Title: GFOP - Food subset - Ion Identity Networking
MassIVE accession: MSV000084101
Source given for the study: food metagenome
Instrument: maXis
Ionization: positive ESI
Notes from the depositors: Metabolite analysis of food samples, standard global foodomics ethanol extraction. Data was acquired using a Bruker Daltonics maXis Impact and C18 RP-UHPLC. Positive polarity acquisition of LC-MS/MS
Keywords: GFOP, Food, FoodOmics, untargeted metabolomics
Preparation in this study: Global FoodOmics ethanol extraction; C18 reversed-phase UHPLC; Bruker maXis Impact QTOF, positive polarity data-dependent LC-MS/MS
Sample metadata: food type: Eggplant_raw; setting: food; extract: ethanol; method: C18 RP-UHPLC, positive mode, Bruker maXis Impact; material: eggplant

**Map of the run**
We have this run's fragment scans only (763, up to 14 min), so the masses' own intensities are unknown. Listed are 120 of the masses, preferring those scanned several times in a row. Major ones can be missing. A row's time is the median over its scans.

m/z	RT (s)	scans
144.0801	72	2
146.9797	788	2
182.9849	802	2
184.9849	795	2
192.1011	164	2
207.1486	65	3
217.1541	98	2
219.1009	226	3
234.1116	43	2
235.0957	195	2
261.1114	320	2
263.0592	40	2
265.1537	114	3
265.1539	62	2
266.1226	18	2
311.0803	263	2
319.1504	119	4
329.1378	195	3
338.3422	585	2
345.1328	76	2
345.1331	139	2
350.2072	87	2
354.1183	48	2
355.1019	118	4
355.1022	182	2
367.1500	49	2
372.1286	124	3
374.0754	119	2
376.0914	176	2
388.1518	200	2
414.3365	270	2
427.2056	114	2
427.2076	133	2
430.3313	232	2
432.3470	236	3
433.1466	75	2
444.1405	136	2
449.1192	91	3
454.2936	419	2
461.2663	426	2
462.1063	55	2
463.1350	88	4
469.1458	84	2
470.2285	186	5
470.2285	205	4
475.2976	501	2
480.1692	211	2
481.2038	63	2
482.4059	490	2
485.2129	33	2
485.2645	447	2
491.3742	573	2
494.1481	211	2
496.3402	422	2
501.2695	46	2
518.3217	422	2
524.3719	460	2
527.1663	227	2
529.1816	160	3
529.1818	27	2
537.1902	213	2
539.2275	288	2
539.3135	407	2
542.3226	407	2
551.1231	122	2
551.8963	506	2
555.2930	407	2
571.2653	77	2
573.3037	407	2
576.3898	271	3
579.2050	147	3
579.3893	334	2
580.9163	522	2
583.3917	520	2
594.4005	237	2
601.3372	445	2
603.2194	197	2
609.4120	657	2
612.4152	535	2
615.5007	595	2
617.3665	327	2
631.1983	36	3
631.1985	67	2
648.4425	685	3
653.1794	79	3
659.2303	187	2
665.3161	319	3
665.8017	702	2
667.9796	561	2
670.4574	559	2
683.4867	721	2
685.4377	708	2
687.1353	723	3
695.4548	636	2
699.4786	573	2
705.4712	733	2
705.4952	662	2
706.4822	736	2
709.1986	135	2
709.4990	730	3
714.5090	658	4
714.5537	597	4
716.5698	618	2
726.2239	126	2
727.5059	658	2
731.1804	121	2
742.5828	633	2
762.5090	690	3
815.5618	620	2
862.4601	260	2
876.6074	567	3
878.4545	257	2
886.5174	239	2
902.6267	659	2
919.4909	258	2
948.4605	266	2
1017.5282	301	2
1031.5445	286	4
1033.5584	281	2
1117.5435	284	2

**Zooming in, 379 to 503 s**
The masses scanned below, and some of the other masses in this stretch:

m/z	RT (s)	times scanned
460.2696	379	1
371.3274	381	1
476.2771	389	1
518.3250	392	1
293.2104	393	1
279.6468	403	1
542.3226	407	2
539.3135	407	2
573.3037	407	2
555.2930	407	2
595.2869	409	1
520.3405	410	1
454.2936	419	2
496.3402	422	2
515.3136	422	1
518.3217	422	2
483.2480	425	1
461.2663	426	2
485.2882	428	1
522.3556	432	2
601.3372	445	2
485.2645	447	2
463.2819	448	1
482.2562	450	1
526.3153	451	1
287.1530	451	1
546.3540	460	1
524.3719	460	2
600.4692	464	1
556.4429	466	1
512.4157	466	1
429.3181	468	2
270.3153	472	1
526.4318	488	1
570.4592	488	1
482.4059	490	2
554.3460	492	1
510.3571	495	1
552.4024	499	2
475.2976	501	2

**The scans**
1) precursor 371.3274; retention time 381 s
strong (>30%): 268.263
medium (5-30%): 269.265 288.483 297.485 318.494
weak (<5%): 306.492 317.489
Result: Ion formula probably C21H43N2O3+. Confidence 0.77.
Fragment ions:
- 268.263 C17H34NO+

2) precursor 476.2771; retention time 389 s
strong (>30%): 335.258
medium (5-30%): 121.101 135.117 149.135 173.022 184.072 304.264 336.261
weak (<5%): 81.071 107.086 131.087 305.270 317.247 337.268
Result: The ion is C23H43NO7P+. Confidence 0.94. Likely class: Glycerophospholipids. A better scan would help confirm this.
Fragment ions:
- 335.258 C21H35O3+
- 304.264 C20H34NO+
- 184.072 C5H15NO4P+
- 135.117 C10H15+
- 121.101 C9H13+
- 107.086 C8H11+
- 81.071 C6H9+

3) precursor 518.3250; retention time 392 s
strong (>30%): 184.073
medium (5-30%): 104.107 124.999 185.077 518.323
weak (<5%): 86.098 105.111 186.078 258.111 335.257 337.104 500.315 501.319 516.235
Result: Level 3: LPC 18:3 | C26H48NO7P | [M+H]+.
Fragment ions:
- 518.323 C26H49NO7P+ precursor
- 500.315 C26H47NO6P+ loss of H2O
- 124.999 C2H6O4P+
- 104.107 C5H14NO+

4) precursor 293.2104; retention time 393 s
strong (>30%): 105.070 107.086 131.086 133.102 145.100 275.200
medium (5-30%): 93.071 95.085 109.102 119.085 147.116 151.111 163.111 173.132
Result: Ion C18H29O3+, likely [M+H]+ of C18H28O3; structure open. Confidence 0.83.
Structure candidates for C18H28O3 [M+H]+, most likely first:
- 10-OPDA, CCC=CCC1C=CC(=O)C1CCCCCCCC(=O)O: 0.11
- 8-[3-oxo-2-[(E)-pent-2-enyl]cyclopenten-1-yl]octanoic acid, CCC=CCC1=C(CCCCCCCC(=O)O)CCC1=O: 0.11
- other: 0.78
Fragment ions:
- 275.200 C18H27O2+ loss of H2O
- 173.132 C13H17+
- 163.111 C11H15O+
- 151.111 C10H15O+
- 147.116 C11H15+
- 145.100 C11H13+
- 133.102 C10H13+
- 131.086 C10H11+
- 119.085 C9H11+
- 109.102 C8H13+
- 107.086 C8H11+
- 105.070 C8H9+
- 95.085 C7H11+
- 93.071 C7H9+

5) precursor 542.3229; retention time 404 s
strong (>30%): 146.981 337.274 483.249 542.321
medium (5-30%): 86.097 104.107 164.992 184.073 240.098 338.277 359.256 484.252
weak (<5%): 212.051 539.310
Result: Ion C26H50NNaO7P+, likely [M+Na]+ of C26H50NO7P; structure open. Confidence 0.99.
Fragment ions:
- 542.321 C26H50NNaO7P+ precursor
- 483.249 C23H41NaO7P+ loss of C3H9N
- 164.992 C2H7NaO5P+
- 146.981 C2H5NaO4P+
- 104.107 C5H14NO+
- 86.097 C5H12N+

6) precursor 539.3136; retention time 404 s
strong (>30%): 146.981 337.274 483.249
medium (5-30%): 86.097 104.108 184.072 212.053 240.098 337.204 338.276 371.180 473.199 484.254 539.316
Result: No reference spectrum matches. Formula: undetermined. Losses from the precursor: C4H8 to 483.249. By mass alone: 104.108 C5H14NO+, 86.097 C5H12N+.

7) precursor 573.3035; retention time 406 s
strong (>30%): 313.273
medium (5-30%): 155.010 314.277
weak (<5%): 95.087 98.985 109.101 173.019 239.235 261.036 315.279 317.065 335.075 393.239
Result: Likely the lipid LPI 16:0 (C25H49O12P, [M+H]+). Confidence 0.90.
Fragment ions:
- 313.273 C19H37O3+
- 155.010 C3H8O5P+

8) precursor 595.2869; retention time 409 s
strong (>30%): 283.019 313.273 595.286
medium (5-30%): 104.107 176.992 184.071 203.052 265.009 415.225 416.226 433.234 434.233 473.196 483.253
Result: Comes out with scan 7, and the two masses fit one molecule, C25H49O12P, as [M+H]+ there and [M+Na]+ here. Likely the lipid LPI 16:0 (C25H49O12P, [M+Na]+). Confidence 0.80.
Fragment ions:
- 595.286 C25H49NaO12P+ precursor
- 415.225 C19H37NaO6P+
- 313.273 C19H37O3+

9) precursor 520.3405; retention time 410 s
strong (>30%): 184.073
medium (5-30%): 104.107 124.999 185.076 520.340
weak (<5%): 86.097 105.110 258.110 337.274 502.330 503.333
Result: Appears at about the same time as scan 5, and the two masses fit one molecule, C26H50NO7P, as [M+Na]+ there and [M+H]+ here. Lipid: LPC 18:2 (C26H50NO7P, [M+H]+).
Fragment ions:
- 520.340 C26H51NO7P+ precursor
- 502.330 C26H49NO6P+ loss of H2O
- 184.073 C5H15NO4P+
- 124.999 C2H6O4P+
- 104.107 C5H14NO+

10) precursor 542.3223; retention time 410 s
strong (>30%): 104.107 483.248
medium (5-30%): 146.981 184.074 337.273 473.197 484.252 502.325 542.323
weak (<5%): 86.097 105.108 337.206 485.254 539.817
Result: Elutes with scan 9, and together they fit one molecule, C26H50NO7P, as [M+H]+ there and [M+Na]+ here. That would make the ion C26H50NNaO7P+.
Fragment ions:
- 483.248 C23H41NaO7P+ loss of C3H9N
- 146.981 C2H5NaO4P+
- 104.107 C5H14NO+
- 86.097 C5H12N+

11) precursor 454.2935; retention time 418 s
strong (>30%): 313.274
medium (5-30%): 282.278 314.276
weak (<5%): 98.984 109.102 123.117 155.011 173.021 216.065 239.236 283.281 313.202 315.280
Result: Level 3: LPE 16:0 | C21H44NO7P | [M+H]+.
Fragment ions:
- 313.274 C19H37O3+
- 282.278 C18H36NO+

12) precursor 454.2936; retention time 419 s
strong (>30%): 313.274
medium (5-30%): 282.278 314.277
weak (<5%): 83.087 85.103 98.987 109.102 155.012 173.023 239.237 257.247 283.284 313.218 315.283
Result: Fragments are those of a lysophosphatidylethanolamine. Mass fits LPE 16:0, C21H44NO7P, as [M+H]+.
Fragment ions:
- 313.274 C19H37O3+
- 282.278 C18H36NO+

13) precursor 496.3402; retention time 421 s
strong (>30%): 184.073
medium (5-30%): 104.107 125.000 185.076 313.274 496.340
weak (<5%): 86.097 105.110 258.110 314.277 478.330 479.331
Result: Level 3: LPC 16:0 | C24H50NO7P | [M+H]+.
Fragment ions:
- 496.340 C24H51NO7P+ precursor
- 478.330 C24H49NO6P+ loss of H2O
- 313.274 C19H37O3+
- 184.073 C5H15NO4P+
- 125.000 C2H6O4P+
- 104.107 C5H14NO+

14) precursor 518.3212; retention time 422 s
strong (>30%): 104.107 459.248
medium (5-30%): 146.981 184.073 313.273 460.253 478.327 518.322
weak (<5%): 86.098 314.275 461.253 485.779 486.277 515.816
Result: Appears at about the same time as scan 13, and the two masses fit one molecule, C24H50NO7P, as [M+H]+ there and [M+Na]+ here. Tentative: LPC 16:0 (C24H50NO7P, [M+Na]+).
Fragment ions:
- 518.322 C24H50NNaO7P+ precursor
- 459.248 C21H41NaO7P+ loss of C3H9N
- 313.273 C19H37O3+
- 146.981 C2H5NaO4P+
- 104.107 C5H14NO+
- 86.098 C5H12N+

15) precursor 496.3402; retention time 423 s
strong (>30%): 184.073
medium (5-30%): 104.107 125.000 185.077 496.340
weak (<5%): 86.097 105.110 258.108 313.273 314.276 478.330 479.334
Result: Level 3: LPC 16:0 | C24H50NO7P | [M+H]+.
Fragment ions:
- 496.340 C24H51NO7P+ precursor
- 313.273 C19H37O3+
- 184.073 C5H15NO4P+
- 125.000 C2H6O4P+
- 104.107 C5H14NO+
- 86.097 C5H12N+

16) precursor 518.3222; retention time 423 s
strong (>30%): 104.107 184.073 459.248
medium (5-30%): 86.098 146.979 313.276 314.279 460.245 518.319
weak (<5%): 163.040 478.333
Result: Comes out with scan 13, and the two masses fit one molecule, C24H50NO7P, as [M+H]+ there and [M+Na]+ here. [M+Na]+ of LPC 16:0, C24H50NO7P. Confidence 0.95.
Fragment ions:
- 518.319 C24H50NNaO7P+ precursor
- 478.333 C24H49NO6P+ loss of HNaO
- 460.245 C20H40NNaO7P+ loss of C4H10
- 459.248 C21H41NaO7P+ loss of C3H9N
- 163.040 C9H7O3+
- 104.107 C5H14NO+

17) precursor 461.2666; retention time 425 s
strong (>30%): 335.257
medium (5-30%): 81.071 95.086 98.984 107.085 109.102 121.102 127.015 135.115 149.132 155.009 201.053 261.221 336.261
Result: Ion C23H42O7P+, likely [M+H]+ of C23H41O7P; structure open. Confidence 0.99.
Structure candidates for C23H41O7P [M+H]+, most likely first:
- CCC=CCC=CCC=CCCCCCCCC(=O)OCC(O)COP(=O)(O)OCC: 0.44
- CCC=CCC=CCC=CCCCCCCCC(=O)OC(CO)COP(=O)(O)OCC (in silico): 0.04
- other: 0.52
Fragment ions:
- 335.257 C21H35O3+
- 261.221 C18H29O+
- 155.009 C3H8O5P+
- 149.132 C11H17+
- 135.115 C10H15+
- 127.015 C2H8O4P+
- 121.102 C9H13+
- 109.102 C8H13+
- 107.085 C8H11+
- 98.984 H4O4P+
- 95.086 C7H11+
- 81.071 C6H9+

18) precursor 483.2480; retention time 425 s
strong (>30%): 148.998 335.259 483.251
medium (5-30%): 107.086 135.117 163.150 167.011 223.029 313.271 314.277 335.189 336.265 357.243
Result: Appears at about the same time as scan 17, and together they fit one molecule, C23H41O7P, as [M+H]+ there and [M+Na]+ here. That would make the ion C23H41NaO7P+.
Structure candidates for C23H41O7P [M+Na]+, most likely first:
- CCC=CCC=CCC=CCCCCCCCC(=O)OCC(O)COP(=O)(O)OCC: 0.43
- CCC=CCC=CCC=CCCCCCCCC(=O)OC(CO)COP(=O)(O)OCC (in silico): 0.03
- other: 0.54
Fragment ions:
- 483.251 C23H41NaO7P+ precursor
- 313.271 C19H37O3+
- 148.998 C2H7NaO4P+
- 135.117 C10H15+
- 107.086 C8H11+

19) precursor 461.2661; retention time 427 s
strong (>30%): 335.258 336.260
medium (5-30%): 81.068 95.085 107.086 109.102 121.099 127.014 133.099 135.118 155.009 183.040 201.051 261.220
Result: Ion C23H42O7P+, likely [M+H]+ of C23H41O7P; structure open. Confidence 0.99.
Structure candidates for C23H41O7P [M+H]+, most likely first:
- CCC=CCC=CCC=CCCCCCCCC(=O)OCC(O)COP(=O)(O)OCC: 0.44
- CCC=CCC=CCC=CCCCCCCCC(=O)OC(CO)COP(=O)(O)OCC (in silico): 0.04
- other: 0.52
Fragment ions:
- 335.258 C21H35O3+
- 261.220 C18H29O+
- 201.051 C5H14O6P+
- 183.040 C5H12O5P+
- 155.009 C3H8O5P+
- 135.118 C10H15+
- 127.014 C2H8O4P+
- 121.099 C9H13+
- 109.102 C8H13+
- 107.086 C8H11+
- 95.085 C7H11+
- 81.068 C6H9+

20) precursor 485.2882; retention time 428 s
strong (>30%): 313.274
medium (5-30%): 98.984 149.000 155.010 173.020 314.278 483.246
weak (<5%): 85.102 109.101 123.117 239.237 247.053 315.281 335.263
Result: Lipid LPG 16:0 (C22H45O9P, [M+H]+), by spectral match.
Fragment ions:
- 313.274 C19H37O3+
- 239.237 C16H31O+
- 173.020 C3H10O6P+
- 155.010 C3H8O5P+
- 109.101 C8H13+

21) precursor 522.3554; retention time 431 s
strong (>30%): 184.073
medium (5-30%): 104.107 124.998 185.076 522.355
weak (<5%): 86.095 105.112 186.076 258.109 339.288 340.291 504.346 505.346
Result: Fragments are those of a lysophosphatidylcholine. Mass fits LPC 18:1, C26H52NO7P, as [M+H]+. Double-bond position and branching are not determined.
Fragment ions:
- 522.355 C26H53NO7P+ precursor
- 504.346 C26H51NO6P+ loss of H2O
- 339.288 C21H39O3+
- 184.073 C5H15NO4P+
- 124.998 C2H6O4P+
- 104.107 C5H14NO+

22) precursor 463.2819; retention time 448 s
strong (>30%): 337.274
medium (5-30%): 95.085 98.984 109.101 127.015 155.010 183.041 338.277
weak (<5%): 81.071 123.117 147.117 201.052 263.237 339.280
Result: [M+H]+ of C23H43O7P; a weak lead is CCCCCC=CCC=CCCCCCCCC(=O)OCC(O)COP(=O)(O)OCC or something close to it. Confidence 0.53.
Structure candidates for C23H43O7P [M+H]+, most likely first:
- CCCCCC=CCC=CCCCCCCCC(=O)OCC(O)COP(=O)(O)OCC: 0.41
- CCCCCC=CCC=CCCCCCCCC(=O)OC(CO)COP(=O)(O)OCC (in silico): 0.05
- other: 0.54
Fragment ions:
- 337.274 C21H37O3+
- 263.237 C18H31O+
- 201.052 C5H14O6P+
- 183.041 C5H12O5P+
- 155.010 C3H8O5P+
- 127.015 C2H8O4P+
- 109.101 C8H13+
- 98.984 H4O4P+
- 95.085 C7H11+
- 81.071 C6H9+

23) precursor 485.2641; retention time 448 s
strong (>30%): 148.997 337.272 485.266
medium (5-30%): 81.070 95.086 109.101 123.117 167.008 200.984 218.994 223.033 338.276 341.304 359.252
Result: Comes out with scan 22, and together they fit one molecule, C23H43O7P, as [M+H]+ there and [M+Na]+ here. [M+Na]+ of C23H43O7P; a weak lead is CCCCCC=CCC=CCCCCCCCC(=O)OCC(O)COP(=O)(O)OCC or something close to it. Confidence 0.52. Likely class: Glycerophospholipids.
Structure candidates for C23H43O7P [M+Na]+, most likely first:
- CCCCCC=CCC=CCCCCCCCC(=O)OCC(O)COP(=O)(O)OCC: 0.35
- CCCCCC=CCC=CCCCCCCCC(=O)OCC(O)COP(=O)(OC)OC (in silico): 0.07
- other: 0.58
Fragment ions:
- 485.266 C23H43NaO7P+ precursor
- 359.252 C21H36NaO3+
- 341.304 C21H41O3+
- 148.997 C2H7NaO4P+
- 123.117 C9H15+
- 109.101 C8H13+
- 95.086 C7H11+
- 81.070 C6H9+

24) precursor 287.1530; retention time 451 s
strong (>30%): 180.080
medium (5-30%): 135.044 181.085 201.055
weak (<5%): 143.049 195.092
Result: Ion formula probably C20H19N2+. A better scan would help confirm this. Confidence 0.70.
Fragment ions:
- 180.080 C13H10N+

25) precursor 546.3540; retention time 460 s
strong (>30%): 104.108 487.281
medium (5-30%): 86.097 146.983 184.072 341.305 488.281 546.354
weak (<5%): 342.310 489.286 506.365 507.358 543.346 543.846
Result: [M+Na]+ of C26H54NO7P. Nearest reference: LPC 18:0; the fit is partial.
Fragment ions:
- 546.354 C26H54NNaO7P+ precursor
- 487.281 C23H45NaO7P+ loss of C3H9N
- 341.305 C21H41O3+
- 104.108 C5H14NO+
- 86.097 C5H12N+

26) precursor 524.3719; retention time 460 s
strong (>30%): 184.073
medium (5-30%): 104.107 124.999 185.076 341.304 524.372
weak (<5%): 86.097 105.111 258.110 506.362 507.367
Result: Appears at about the same time as scan 25, and the two masses fit one molecule, C26H54NO7P, as [M+Na]+ there and [M+H]+ here. lysophosphatidylcholine; LPC 18:0; C26H54NO7P; [M+H]+.
Fragment ions:
- 524.372 C26H55NO7P+ precursor
- 506.362 C26H53NO6P+ loss of H2O
- 341.304 C21H41O3+
- 184.073 C5H15NO4P+
- 124.999 C2H6O4P+
- 104.107 C5H14NO+

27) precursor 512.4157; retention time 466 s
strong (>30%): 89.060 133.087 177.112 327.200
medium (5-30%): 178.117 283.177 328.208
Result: Ion C26H58NO8+, likely [M+NH4]+ of C26H54O8; structure open. Confidence 0.93.
Structure candidates for C26H54O8 [M+NH4]+, most likely first:
- Dodecylheptaglycol, CCCCCCCCCCCCOCCOCCOCCOCCOCCOCCOCCO: 0.38
- CCCCCCCCCCC(C)OCCOCCOCCOCCOCCOCCOCCO (in silico): 0.04
- CCCCCCCC(CCCC)OCCOCCOCCOCCOCCOCCOCCO: 0.04
- other: 0.54
Fragment ions:
- 327.200 C14H31O8+
- 283.177 C12H27O7+
- 177.112 C8H17O4+
- 133.087 C6H13O3+
- 89.060 C4H9O2+

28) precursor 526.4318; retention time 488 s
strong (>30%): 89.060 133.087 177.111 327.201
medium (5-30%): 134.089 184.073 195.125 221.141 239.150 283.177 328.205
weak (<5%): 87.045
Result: Ion C27H60NO8+, likely [M+NH4]+ of C27H56O8; structure open. Confidence 0.97.
Structure candidates for C27H56O8 [M+NH4]+, most likely first:
- CCCCCCCCCCCCCOCCOCCOCCOCCOCCOCCOCCO: 0.19
- CCCCCCCCCCCC(C)OCCOCCOCCOCCOCCOCCOCCO (in silico): 0.10
- other: 0.71
Fragment ions:
- 327.201 C14H31O8+
- 283.177 C12H27O7+
- 239.150 C10H23O6+
- 87.045 C4H7O2+

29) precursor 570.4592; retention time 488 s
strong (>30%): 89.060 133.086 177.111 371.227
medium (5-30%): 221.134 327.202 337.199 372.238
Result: Ion C29H64NO9+, likely [M+NH4]+ of C29H60O9; structure open. Confidence 0.93.
Structure candidates for C29H60O9 [M+NH4]+, most likely first:
- CCCCCCCCCCCC(C)OCCOCCOCCOCCOCCOCCOCCOCCO: 0.26
- CCCCCCCCCCCCCOCCOCCOCCOCCOCCOCCOCCOCCO: 0.14
- CCCCCCCCCCC(CC)OCCOCCOCCOCCOCCOCCOCCOCCO (in silico): 0.04
- CCCCCCC(CCCCCC)OCCOCCOCCOCCOCCOCCOCCOCCO (in silico): 0.03
- other: 0.53
Fragment ions:
- 371.227 C16H35O9+
- 327.202 C14H31O8+
- 221.134 C17H17+
- 177.111 C8H17O4+
- 133.086 C6H13O3+
- 89.060 C4H9O2+

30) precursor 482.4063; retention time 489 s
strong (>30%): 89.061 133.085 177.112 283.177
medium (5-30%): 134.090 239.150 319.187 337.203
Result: Ion C25H56NO7+, likely [M+NH4]+ of C25H52O7; structure open. Confidence 0.96.
Structure candidates for C25H52O7 [M+NH4]+, most likely first:
- CCCCCCCCCCCCCOCCOCCOCCOCCOCCOCCO: 0.50
- other: 0.50
Fragment ions:
- 283.177 C12H27O7+
- 239.150 C10H23O6+

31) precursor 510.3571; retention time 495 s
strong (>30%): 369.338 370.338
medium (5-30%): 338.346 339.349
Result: The ion is C25H53NO7P+. Confidence 1.00.
Fragment ions:
- 369.338 C23H45O3+

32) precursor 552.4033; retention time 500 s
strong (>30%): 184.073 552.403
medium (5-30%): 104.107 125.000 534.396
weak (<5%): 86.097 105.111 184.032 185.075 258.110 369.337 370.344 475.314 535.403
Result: lysophosphatidylcholine; LPC 20:0; C28H58NO7P; [M+H]+.
Fragment ions:
- 552.403 C28H59NO7P+ precursor
- 534.396 C28H57NO6P+ loss of H2O
- 369.337 C23H45O3+
- 184.073 C5H15NO4P+
- 125.000 C2H6O4P+
- 104.107 C5H14NO+

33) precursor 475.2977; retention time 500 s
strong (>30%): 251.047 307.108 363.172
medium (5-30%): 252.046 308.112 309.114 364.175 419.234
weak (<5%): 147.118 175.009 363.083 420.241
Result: Ion C28H44O4P+, likely [M+H]+ of C28H43O4P; structure open. Confidence 0.90.
Fragment ions:
- 419.234 C24H36O4P+ loss of C4H8
- 363.172 C20H28O4P+
- 307.108 C16H20O4P+
- 147.118 C11H15+

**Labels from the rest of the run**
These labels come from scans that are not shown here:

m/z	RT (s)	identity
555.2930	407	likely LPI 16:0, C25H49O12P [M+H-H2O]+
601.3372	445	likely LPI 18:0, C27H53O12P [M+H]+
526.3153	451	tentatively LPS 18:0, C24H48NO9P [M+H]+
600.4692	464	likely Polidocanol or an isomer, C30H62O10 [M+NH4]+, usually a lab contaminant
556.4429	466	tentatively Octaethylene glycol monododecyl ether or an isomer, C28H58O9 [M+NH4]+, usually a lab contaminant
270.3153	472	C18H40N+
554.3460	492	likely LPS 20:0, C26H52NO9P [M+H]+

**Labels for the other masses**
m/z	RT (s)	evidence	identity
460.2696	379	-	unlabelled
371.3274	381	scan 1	tentatively C21H43N2O3+
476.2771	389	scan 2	probably C23H43NO7P+
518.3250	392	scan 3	LPC 18:3, C26H48NO7P [M+H]+
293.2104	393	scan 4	probably C18H28O3 [M+H]+
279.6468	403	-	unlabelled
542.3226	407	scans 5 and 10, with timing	probably [M+Na]+ of the molecule that gives 520.3405 (LPC 18:2)
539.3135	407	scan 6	unlabelled
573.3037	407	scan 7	likely LPI 16:0, C25H49O12P [M+H]+
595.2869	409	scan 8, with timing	probably [M+Na]+ of the molecule that gives 573.3037 (likely LPI 16:0)
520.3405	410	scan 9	LPC 18:2, C26H50NO7P [M+H]+
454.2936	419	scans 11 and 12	LPE 16:0, C21H44NO7P [M+H]+
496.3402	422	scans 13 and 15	LPC 16:0, C24H50NO7P [M+H]+
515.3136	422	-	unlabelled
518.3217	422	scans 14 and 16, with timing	probably [M+Na]+ of the molecule that gives 496.3402 (LPC 16:0)
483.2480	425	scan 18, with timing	probably [M+Na]+ of the molecule that gives 461.2663 (C23H41O7P)
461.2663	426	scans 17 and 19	probably C23H41O7P [M+H]+
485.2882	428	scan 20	putatively LPG 16:0, C22H45O9P [M+H]+
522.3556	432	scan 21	LPC 18:1, C26H52NO7P [M+H]+
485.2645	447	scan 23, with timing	probably [M+Na]+ of the molecule that gives 463.2819 (tentatively CCCCCC=CCC=CCCCCCCCC(=O)OCC(O)COP(=O)(O)OCC or an isomer)
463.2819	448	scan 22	tentatively CCCCCC=CCC=CCCCCCCCC(=O)OCC(O)COP(=O)(O)OCC or an isomer, C23H43O7P [M+H]+
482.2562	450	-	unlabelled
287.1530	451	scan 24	tentatively C20H19N2+
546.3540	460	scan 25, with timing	probably [M+Na]+ of the molecule that gives 524.3719 (LPC 18:0)
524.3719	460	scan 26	LPC 18:0, C26H54NO7P [M+H]+
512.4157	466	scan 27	probably C26H54O8 [M+NH4]+
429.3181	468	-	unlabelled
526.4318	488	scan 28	probably C27H56O8 [M+NH4]+
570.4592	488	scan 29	probably C29H60O9 [M+NH4]+
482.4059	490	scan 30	probably C25H52O7 [M+NH4]+
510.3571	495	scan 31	C25H53NO7P+
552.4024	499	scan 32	LPC 20:0, C28H58NO7P [M+H]+
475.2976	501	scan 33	probably C28H43O4P [M+H]+

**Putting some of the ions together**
- At 407 s, 2 masses probably come from one molecule, likely LPI 16:0 (C25H49O12P): 573.3037 [M+H]+ and 595.2869 [M+Na]+.
- At 410 s, 2 masses probably come from one molecule, LPC 18:2 (C26H50NO7P): 520.3405 [M+H]+ and 542.3226 [M+Na]+.
- At 422 s, 2 masses probably come from one molecule, LPC 16:0 (C24H50NO7P): 496.3402 [M+H]+ and 518.3217 [M+Na]+.
- At 426 s, 2 masses probably come from one molecule, C23H41O7P: 461.2663 [M+H]+ and 483.2480 [M+Na]+.
- At 448 s, 2 masses probably come from one molecule, tentatively CCCCCC=CCC=CCCCCCCCC(=O)OCC(O)COP(=O)(O)OCC or an isomer (C23H43O7P): 463.2819 [M+H]+ and 485.2645 [M+Na]+.
- At 460 s, 2 masses probably come from one molecule, LPC 18:0 (C26H54NO7P): 524.3719 [M+H]+ and 546.3540 [M+Na]+.